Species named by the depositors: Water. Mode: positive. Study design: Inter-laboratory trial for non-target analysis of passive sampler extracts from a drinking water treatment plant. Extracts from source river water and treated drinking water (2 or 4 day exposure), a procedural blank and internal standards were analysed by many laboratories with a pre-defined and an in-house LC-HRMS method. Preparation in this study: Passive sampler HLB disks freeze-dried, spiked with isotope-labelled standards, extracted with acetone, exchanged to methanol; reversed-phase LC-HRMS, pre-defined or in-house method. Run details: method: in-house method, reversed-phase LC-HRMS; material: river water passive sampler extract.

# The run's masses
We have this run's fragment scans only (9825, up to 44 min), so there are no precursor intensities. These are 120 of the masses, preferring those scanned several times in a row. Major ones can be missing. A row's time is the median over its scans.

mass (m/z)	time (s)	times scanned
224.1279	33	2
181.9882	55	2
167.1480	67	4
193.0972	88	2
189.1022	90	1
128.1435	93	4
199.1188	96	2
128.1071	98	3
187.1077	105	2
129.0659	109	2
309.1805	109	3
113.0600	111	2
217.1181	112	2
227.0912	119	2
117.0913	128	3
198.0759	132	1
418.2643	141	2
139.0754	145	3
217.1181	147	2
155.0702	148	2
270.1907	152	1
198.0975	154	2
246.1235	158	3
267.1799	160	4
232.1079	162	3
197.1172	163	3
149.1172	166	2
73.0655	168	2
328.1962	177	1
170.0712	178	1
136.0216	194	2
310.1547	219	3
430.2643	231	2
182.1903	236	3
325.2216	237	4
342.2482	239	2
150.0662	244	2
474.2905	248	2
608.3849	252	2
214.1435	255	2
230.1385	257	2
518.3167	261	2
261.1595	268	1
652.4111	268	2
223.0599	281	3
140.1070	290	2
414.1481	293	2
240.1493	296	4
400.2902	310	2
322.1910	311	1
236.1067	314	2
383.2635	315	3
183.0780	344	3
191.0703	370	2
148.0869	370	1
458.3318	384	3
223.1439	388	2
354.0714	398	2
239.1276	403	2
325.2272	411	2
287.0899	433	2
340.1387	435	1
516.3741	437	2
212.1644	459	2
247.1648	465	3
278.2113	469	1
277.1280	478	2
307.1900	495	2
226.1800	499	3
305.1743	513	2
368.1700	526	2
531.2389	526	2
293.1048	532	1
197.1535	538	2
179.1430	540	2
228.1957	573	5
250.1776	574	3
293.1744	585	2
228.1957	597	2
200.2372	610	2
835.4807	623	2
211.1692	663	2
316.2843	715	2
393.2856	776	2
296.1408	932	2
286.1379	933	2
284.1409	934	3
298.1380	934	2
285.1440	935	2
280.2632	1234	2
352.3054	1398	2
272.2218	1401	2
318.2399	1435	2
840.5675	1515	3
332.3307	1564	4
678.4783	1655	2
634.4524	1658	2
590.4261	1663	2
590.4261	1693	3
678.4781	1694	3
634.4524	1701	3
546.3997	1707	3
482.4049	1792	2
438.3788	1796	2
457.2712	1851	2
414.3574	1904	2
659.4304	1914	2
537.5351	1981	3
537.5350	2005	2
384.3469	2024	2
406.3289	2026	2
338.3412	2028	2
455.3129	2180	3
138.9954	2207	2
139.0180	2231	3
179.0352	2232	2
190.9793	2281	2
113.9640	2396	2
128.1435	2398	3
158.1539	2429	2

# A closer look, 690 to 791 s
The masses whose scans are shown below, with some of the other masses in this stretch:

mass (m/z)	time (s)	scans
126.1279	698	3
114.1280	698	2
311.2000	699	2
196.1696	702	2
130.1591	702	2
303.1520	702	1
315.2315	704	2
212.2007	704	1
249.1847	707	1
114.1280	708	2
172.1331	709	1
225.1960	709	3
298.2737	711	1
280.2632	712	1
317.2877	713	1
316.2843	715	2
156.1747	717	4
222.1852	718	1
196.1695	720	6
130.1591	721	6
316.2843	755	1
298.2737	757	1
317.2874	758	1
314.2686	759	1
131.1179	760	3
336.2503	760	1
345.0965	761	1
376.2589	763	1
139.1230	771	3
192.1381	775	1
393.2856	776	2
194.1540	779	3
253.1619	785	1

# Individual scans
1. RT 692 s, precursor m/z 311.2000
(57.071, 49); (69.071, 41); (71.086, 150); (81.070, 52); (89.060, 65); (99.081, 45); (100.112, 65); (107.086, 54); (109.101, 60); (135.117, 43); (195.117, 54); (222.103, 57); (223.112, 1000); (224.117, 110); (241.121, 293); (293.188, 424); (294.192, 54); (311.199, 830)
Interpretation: [M+H]+ of C21H26O2: Cannabinol, CCCCCc1cc(O)c2c(c1)OC(C)(C)c1ccc(C)cc1-2, or an isomer much like it. Likely class: Benzopyrans.
Chance of each structure for C21H26O2 [M+H]+:
- Cannabinol, CCCCCc1cc(O)c2c(c1)OC(C)(C)c1ccc(C)cc1-2, p=0.36
- Cannabinodiol, C=C(C)c1ccc(C)cc1-c1c(O)cc(CCCCC)cc1O, p=0.05
- 6,6,10-trimethyl-3-pentylbenzo[c]chromen-1-ol, CCCCCc1cc(O)c2c(c1)OC(C)(C)c1cccc(C)c1-2, p=0.04
- not listed, p=0.55
Peak formulas, by exact mass:
- 311.199: C21H27O2+ (precursor)
- 223.112: C16H15O+ (loss of C5H12O)
- 195.117: C15H15+ (loss of C6H12O2)
- 135.117: C10H15+ (loss of C11H12O2)
- 109.101: C8H13+
- 107.086: C8H11+
- 99.081: C6H11O+
- 81.070: C6H9+
- 71.086: C5H11+
- 69.071: C5H9+
- 57.071: C4H9+

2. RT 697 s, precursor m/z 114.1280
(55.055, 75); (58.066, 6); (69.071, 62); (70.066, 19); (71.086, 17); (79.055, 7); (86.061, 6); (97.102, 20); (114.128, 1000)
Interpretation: C7H16N+; most likely C7H15N as [M+H]+. No structure assigned.
Chance of each structure for C7H15N [M+H]+:
- Azocane, C1CCCNCCC1, p=0.10
- 2,6-Dimethylpiperidine, CC1CCCC(C)N1, p=0.04
- hept-6-en-1-amine, C=CCCCCCN, p=0.03
- N-ethenyl-3-methylbutan-1-amine, C=CNCCC(C)C, p=0.03
- not listed, p=0.80
Peak formulas, by exact mass:
- 114.128: C7H16N+ (precursor)
- 97.102: C7H13+ (loss of NH3)
- 71.086: C5H11+ (loss of C2H5N)
- 70.066: C4H8N+ (loss of C3H8)
- 69.071: C5H9+ (loss of C2H7N)
- 58.066: C3H8N+ (loss of C4H8)
- 55.055: C4H7+ (loss of C3H9N)

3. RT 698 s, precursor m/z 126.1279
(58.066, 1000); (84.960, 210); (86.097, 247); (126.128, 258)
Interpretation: Composition C8H16N+; not identified further. Possibly formed in the source.
Peak formulas, by exact mass:
- 126.128: C8H16N+ (precursor)
- 86.097: C5H12N+ (loss of C3H4)
- 58.066: C3H8N+ (loss of C5H8)

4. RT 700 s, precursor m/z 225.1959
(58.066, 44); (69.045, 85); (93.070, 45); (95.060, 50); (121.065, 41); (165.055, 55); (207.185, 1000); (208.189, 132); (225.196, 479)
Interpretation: C13H25N2O+; most likely C13H24N2O as [M+H]+. No structure assigned.
Chance of each structure for C13H24N2O [M+H]+:
- 1-(1H-imidazol-2-yl)decan-1-ol, CCCCCCCCCC(O)c1ncc[nH]1, p=0.36
- 1-(1H-imidazol-2-yl)decan-2-ol, CCCCCCCCC(O)Cc1ncc[nH]1, p=0.12
- CCCCCCCCCC(O)c1cnc[nH]1 (in silico), p=0.04
- not listed, p=0.48
Peak formulas, by exact mass:
- 225.196: C13H25N2O+ (precursor)
- 207.185: C13H23N2+ (loss of H2O)
- 121.065: C8H9O+
- 95.060: C5H7N2+ (loss of C8H18O)
- 93.070: C7H9+ (loss of C6H16N2O)
- 69.045: C3H5N2+ (loss of C10H20O)
- 58.066: C3H8N+ (loss of C10H17NO)

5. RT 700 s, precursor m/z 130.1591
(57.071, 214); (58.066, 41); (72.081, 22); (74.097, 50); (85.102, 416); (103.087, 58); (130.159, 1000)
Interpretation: Composition C8H20N+; not identified further.
Peak formulas, by exact mass:
- 130.159: C8H20N+ (precursor)
- 85.102: C6H13+ (loss of C2H7N)
- 74.097: C4H12N+ (loss of C4H8)
- 72.081: C4H10N+ (loss of C4H10)
- 58.066: C3H8N+ (loss of C5H12)
- 57.071: C4H9+ (loss of C4H11N)

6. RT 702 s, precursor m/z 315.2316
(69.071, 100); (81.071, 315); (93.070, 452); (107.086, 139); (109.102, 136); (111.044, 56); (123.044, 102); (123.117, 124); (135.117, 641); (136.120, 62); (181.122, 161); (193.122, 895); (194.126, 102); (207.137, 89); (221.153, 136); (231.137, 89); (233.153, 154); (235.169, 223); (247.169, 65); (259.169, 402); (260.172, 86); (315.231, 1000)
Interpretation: C21H31O2+; most likely C21H30O2 as [M+H]+. No structure assigned.
Chance of each structure for C21H30O2 [M+H]+:
- delta9-Tetrahydrocannabinol, CCCCCc1cc(O)c2c(c1)OC(C)(C)C1CCC(C)=CC21, p=0.21
- Cannabidiol, C=C(C)C1CCC(C)=CC1c1c(O)cc(CCCCC)cc1O, p=0.19
- Isotetrahydrocannabinol, C=C(C)C1CCC2(C)CC1c1c(O)cc(CCCCC)cc1O2, p=0.04
- C=C(C)C1CCC=C(C)C1c1c(O)cc(CCCCC)cc1O, p=0.04
- CC=CC1CCC(C)=CC1c1c(O)cc(CCCCC)cc1O, p=0.04
- not listed, p=0.48
Peak formulas, by exact mass:
- 315.231: C21H31O2+ (precursor)
- 259.169: C17H23O2+ (loss of C4H8)
- 247.169: C16H23O2+ (loss of C5H8)
- 235.169: C15H23O2+ (loss of C6H8)
- 233.153: C15H21O2+ (loss of C6H10)
- 231.137: C15H19O2+ (loss of C6H12)
- 221.153: C14H21O2+ (loss of C7H10)
- 207.137: C13H19O2+ (loss of C8H12)
- 193.122: C12H17O2+ (loss of C9H14)
- 181.122: C11H17O2+ (loss of C10H14)
- 135.117: C10H15+ (loss of C11H16O2)
- 123.117: C9H15+ (loss of C12H16O2)
- 123.044: C7H7O2+ (loss of C14H24)
- 111.044: C6H7O2+
- 109.102: C8H13+
- 107.086: C8H11+
- 93.070: C7H9+
- 81.071: C6H9+
- 69.071: C5H9+

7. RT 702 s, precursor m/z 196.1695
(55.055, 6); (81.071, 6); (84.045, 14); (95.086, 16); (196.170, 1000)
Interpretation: Composition C12H22NO+; not identified further.
Peak formulas, by exact mass:
- 196.170: C12H22NO+ (precursor)
- 95.086: C7H11+ (loss of C5H11NO)
- 84.045: C4H6NO+ (loss of C8H16)
- 81.071: C6H9+ (loss of C6H13NO)
- 55.055: C4H7+ (loss of C8H15NO)

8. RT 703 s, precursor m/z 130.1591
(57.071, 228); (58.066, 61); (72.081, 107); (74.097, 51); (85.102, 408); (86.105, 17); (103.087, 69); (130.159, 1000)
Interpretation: Composition C8H20N+; not identified further.
Peak formulas, by exact mass:
- 130.159: C8H20N+ (precursor)
- 85.102: C6H13+ (loss of C2H7N)
- 74.097: C4H12N+ (loss of C4H8)
- 72.081: C4H10N+ (loss of C4H10)
- 58.066: C3H8N+ (loss of C5H12)
- 57.071: C4H9+ (loss of C4H11N)

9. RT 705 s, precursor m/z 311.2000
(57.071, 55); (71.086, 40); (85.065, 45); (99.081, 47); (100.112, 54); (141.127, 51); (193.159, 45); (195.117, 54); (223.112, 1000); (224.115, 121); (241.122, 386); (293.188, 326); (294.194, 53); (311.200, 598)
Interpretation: Composition C21H27O2+; not identified further.
Peak formulas, by exact mass:
- 311.200: C21H27O2+ (precursor)
- 241.122: C16H17O2+ (loss of C5H10)
- 223.112: C16H15O+ (loss of C5H12O)
- 195.117: C15H15+ (loss of C6H12O2)
- 193.159: C13H21O+ (loss of C8H6O)
- 141.127: C9H17O+ (loss of C12H10O)
- 99.081: C6H11O+
- 85.065: C5H9O+
- 71.086: C5H11+
- 57.071: C4H9+

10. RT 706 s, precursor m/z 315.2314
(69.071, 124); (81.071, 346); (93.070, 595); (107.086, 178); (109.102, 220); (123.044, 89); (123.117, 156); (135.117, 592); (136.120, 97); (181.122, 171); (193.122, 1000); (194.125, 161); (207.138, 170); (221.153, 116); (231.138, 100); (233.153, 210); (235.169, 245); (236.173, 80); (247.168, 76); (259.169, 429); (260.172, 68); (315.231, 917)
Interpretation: C21H31O2+; most likely C21H30O2 as [M+H]+. No structure assigned.
Chance of each structure for C21H30O2 [M+H]+:
- delta9-Tetrahydrocannabinol, CCCCCc1cc(O)c2c(c1)OC(C)(C)C1CCC(C)=CC21, p=0.21
- Cannabidiol, C=C(C)C1CCC(C)=CC1c1c(O)cc(CCCCC)cc1O, p=0.19
- Isotetrahydrocannabinol, C=C(C)C1CCC2(C)CC1c1c(O)cc(CCCCC)cc1O2, p=0.04
- C=C(C)C1CCC=C(C)C1c1c(O)cc(CCCCC)cc1O, p=0.04
- CC=CC1CCC(C)=CC1c1c(O)cc(CCCCC)cc1O, p=0.04
- not listed, p=0.48
Peak formulas, by exact mass:
- 315.231: C21H31O2+ (precursor)
- 259.169: C17H23O2+ (loss of C4H8)
- 235.169: C15H23O2+ (loss of C6H8)
- 233.153: C15H21O2+ (loss of C6H10)
- 231.138: C15H19O2+ (loss of C6H12)
- 221.153: C14H21O2+ (loss of C7H10)
- 207.138: C13H19O2+ (loss of C8H12)
- 193.122: C12H17O2+ (loss of C9H14)
- 181.122: C11H17O2+ (loss of C10H14)
- 135.117: C10H15+ (loss of C11H16O2)
- 123.117: C9H15+ (loss of C12H16O2)
- 123.044: C7H7O2+ (loss of C14H24)
- 109.102: C8H13+
- 107.086: C8H11+
- 93.070: C7H9+
- 81.071: C6H9+
- 69.071: C5H9+

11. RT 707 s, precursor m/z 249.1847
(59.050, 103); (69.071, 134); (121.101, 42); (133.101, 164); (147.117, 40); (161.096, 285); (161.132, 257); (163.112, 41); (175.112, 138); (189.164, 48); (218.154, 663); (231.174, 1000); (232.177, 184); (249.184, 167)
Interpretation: C16H25O2+; most likely C16H24O2 as [M+H]+. No structure assigned.
Chance of each structure for C16H24O2 [M+H]+:
- C=C1CC2(C)CC3C(C(C)(C)O)CC(C)(C2=O)C13, p=0.19
- CCC(C)=C1CC2(C)C(=C(C)C1=O)CCCC2O, p=0.07
- CC1=C2CC3CC(CO)C(C)C2(CC1=O)C3(C)C, p=0.05
- CC1(C)CCCC2(C)C1=CC(=O)C1(C)OCCC21, p=0.04
- C=C1CC2(CC=C1C)C(C)(C)CCC(=O)C2(C)O, p=0.03
- not listed, p=0.62
Peak formulas, by exact mass:
- 249.184: C16H25O2+ (precursor)
- 231.174: C16H23O+ (loss of H2O)
- 189.164: C14H21+ (loss of C2H4O2)
- 175.112: C12H15O+ (loss of C4H10O)
- 163.112: C11H15O+ (loss of C5H10O)
- 161.132: C12H17+ (loss of C4H8O2)
- 161.096: C11H13O+ (loss of C5H12O)
- 147.117: C11H15+ (loss of C5H10O2)
- 133.101: C10H13+ (loss of C6H12O2)
- 121.101: C9H13+ (loss of C7H12O2)
- 69.071: C5H9+ (loss of C11H16O2)
- 59.050: C3H7O+ (loss of C13H18O)

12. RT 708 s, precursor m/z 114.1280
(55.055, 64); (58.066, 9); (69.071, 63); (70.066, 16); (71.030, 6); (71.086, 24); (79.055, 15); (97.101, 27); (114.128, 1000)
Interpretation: C7H16N+; most likely C7H15N as [M+H]+. No structure assigned.
Chance of each structure for C7H15N [M+H]+:
- Azocane, C1CCCNCCC1, p=0.10
- 2,6-Dimethylpiperidine, CC1CCCC(C)N1, p=0.04
- hept-6-en-1-amine, C=CCCCCCN, p=0.03
- N-ethenyl-3-methylbutan-1-amine, C=CNCCC(C)C, p=0.03
- not listed, p=0.80
Peak formulas, by exact mass:
- 114.128: C7H16N+ (precursor)
- 97.101: C7H13+ (loss of NH3)
- 71.086: C5H11+ (loss of C2H5N)
- 70.066: C4H8N+ (loss of C3H8)
- 69.071: C5H9+ (loss of C2H7N)
- 58.066: C3H8N+ (loss of C4H8)
- 55.055: C4H7+ (loss of C3H9N)

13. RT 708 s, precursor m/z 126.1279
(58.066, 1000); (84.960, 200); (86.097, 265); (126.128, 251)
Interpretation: Composition C8H16N+; not identified further. Possibly formed in the source.
Peak formulas, by exact mass:
- 126.128: C8H16N+ (precursor)
- 86.097: C5H12N+ (loss of C3H4)
- 58.066: C3H8N+ (loss of C5H8)

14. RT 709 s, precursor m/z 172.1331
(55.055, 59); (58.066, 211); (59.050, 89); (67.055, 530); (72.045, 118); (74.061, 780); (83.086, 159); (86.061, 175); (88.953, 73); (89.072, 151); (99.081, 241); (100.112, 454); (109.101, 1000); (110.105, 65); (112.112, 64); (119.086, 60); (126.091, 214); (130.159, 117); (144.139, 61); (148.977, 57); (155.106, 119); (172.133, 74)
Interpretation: Composition C9H18NO2+; not identified further.
Peak formulas, by exact mass:
- 172.133: C9H18NO2+ (precursor)
- 155.106: C9H15O2+ (loss of NH3)
- 119.086: C9H11+ (loss of 2 H2O + NH3)
- 109.101: C8H13+ (loss of CH5NO2)
- 99.081: C6H11O+ (loss of C3H7NO)
- 83.086: C6H11+ (loss of C3H7NO2)
- 67.055: C5H7+ (loss of C4H11NO2)
- 59.050: C3H7O+ (loss of C6H11NO)
- 55.055: C4H7+ (loss of C5H11NO2)

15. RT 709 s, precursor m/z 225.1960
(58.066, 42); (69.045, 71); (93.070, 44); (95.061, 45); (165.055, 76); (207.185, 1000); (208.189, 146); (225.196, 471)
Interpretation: C13H25N2O+; most likely C13H24N2O as [M+H]+. No structure assigned.
Chance of each structure for C13H24N2O [M+H]+:
- 1-(1H-imidazol-2-yl)decan-1-ol, CCCCCCCCCC(O)c1ncc[nH]1, p=0.36
- 1-(1H-imidazol-2-yl)decan-2-ol, CCCCCCCCC(O)Cc1ncc[nH]1, p=0.12
- CCCCCCCCCC(O)c1cnc[nH]1 (in silico), p=0.04
- not listed, p=0.48
Peak formulas, by exact mass:
- 225.196: C13H25N2O+ (precursor)
- 207.185: C13H23N2+ (loss of H2O)
- 95.061: C5H7N2+ (loss of C8H18O)
- 93.070: C7H9+ (loss of C6H16N2O)
- 69.045: C3H5N2+ (loss of C10H20O)
- 58.066: C3H8N+ (loss of C10H17NO)

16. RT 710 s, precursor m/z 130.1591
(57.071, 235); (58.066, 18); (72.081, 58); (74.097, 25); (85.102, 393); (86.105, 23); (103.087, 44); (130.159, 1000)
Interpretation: Composition C8H20N+; not identified further.
Peak formulas, by exact mass:
- 130.159: C8H20N+ (precursor)
- 85.102: C6H13+ (loss of C2H7N)
- 74.097: C4H12N+ (loss of C4H8)
- 72.081: C4H10N+ (loss of C4H10)
- 58.066: C3H8N+ (loss of C5H12)
- 57.071: C4H9+ (loss of C4H11N)

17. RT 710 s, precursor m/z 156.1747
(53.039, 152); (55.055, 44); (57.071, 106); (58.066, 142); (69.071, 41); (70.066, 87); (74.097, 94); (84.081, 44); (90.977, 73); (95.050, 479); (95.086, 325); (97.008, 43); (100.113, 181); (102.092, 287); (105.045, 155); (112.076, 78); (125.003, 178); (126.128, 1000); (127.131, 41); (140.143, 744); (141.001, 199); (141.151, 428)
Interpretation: Composition C10H22N+; not identified further.
Peak formulas, by exact mass:
- 140.143: C9H18N+ (loss of CH4)
- 126.128: C8H16N+ (loss of C2H6)
- 100.113: C6H14N+ (loss of C4H8)
- 84.081: C5H10N+ (loss of C5H12)
- 74.097: C4H12N+ (loss of C6H10)
- 70.066: C4H8N+ (loss of C6H14)
- 69.071: C5H9+ (loss of C5H13N)
- 58.066: C3H8N+ (loss of C7H14)
- 57.071: C4H9+ (loss of C6H13N)
- 55.055: C4H7+ (loss of C6H15N)
- 53.039: C4H5+

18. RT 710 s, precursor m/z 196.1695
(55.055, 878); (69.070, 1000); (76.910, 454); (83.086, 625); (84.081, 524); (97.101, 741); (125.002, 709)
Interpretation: Composition C12H22NO+; not identified further.
Peak formulas, by exact mass:
- 97.101: C7H13+ (loss of C5H9NO)
- 84.081: C5H10N+ (loss of C7H12O)
- 83.086: C6H11+ (loss of C6H11NO)
- 69.070: C5H9+ (loss of C7H13NO)
- 55.055: C4H7+ (loss of C8H15NO)

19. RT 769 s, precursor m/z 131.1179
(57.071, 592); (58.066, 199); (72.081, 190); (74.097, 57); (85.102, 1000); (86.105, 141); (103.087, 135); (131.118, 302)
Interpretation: C6H15N2O+; most likely C6H14N2O as [M+H]+. No structure assigned.

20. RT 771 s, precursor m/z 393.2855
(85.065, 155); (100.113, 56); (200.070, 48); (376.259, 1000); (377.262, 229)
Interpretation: Tentative composition C21H37N4O3+.
Peak formulas, by exact mass:
- 376.259: C21H34N3O3+ (loss of NH3)
- 200.070: C12H10NO2+
- 100.113: C6H14N+
- 85.065: C5H9O+

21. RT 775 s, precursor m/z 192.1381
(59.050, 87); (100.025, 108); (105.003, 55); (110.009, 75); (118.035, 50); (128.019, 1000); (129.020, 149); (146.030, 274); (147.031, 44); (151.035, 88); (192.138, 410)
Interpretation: Composition C12H18NO+; not identified further. This scan alone may not settle the call. Much of the strong signal is not assigned to this ion.

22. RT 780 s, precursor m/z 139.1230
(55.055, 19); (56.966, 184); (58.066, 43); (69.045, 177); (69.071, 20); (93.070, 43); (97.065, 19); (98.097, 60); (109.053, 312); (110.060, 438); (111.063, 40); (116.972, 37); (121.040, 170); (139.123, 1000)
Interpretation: Tentative composition C8H15N2+. The call may need more than this one scan.

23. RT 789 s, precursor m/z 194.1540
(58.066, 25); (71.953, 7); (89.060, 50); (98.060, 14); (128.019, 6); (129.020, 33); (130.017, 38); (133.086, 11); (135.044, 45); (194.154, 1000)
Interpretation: Tentative composition C12H20NO+. The call may need more than this one scan.

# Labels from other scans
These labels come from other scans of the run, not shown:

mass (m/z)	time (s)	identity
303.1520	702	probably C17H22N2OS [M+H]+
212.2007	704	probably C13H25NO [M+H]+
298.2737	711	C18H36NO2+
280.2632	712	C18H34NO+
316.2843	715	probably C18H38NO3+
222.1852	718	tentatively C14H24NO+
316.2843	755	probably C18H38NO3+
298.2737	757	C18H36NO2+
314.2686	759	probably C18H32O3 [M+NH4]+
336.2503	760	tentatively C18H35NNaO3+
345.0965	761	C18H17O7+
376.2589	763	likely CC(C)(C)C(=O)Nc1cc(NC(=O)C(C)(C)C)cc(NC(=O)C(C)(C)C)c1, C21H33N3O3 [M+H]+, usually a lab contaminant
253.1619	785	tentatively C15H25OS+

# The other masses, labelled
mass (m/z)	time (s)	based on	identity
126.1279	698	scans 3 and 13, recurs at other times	probably C8H16N+ (perhaps background, or a peak's tail)
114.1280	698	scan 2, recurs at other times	probably C7H15N [M+H]+ (perhaps background, or a peak's tail)
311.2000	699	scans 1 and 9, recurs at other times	Cannabinol or an isomer, C21H26O2 [M+H]+ (perhaps background, or a peak's tail)
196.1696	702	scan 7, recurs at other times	C12H22NO+ (perhaps background, or a peak's tail)
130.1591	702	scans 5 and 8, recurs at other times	C8H20N+ (perhaps background, or a peak's tail)
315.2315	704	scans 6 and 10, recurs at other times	probably C21H30O2 [M+H]+ (perhaps background, or a peak's tail)
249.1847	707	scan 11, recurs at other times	probably C16H24O2 [M+H]+ (perhaps background, or a peak's tail)
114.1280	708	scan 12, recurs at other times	probably C7H15N [M+H]+ (perhaps background, or a peak's tail)
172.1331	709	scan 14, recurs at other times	C9H18NO2+ (perhaps background, or a peak's tail)
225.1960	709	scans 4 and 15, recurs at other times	probably C13H24N2O [M+H]+ (perhaps background, or a peak's tail)
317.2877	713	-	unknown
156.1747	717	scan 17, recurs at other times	C10H22N+ (perhaps background, or a peak's tail)
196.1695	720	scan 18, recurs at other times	C12H22NO+ (perhaps background, or a peak's tail)
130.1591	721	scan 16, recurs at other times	C8H20N+ (perhaps background, or a peak's tail)
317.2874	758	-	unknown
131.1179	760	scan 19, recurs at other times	probably C6H14N2O [M+H]+ (perhaps background, or a peak's tail)
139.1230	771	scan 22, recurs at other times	tentatively C8H15N2+ (perhaps background, or a peak's tail)
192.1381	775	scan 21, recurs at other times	probably C12H18NO+ (the spectrum may be mixed) (perhaps background, or a peak's tail)
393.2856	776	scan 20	tentatively C21H37N4O3+
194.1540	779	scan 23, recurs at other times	tentatively C12H20NO+ (perhaps background, or a peak's tail)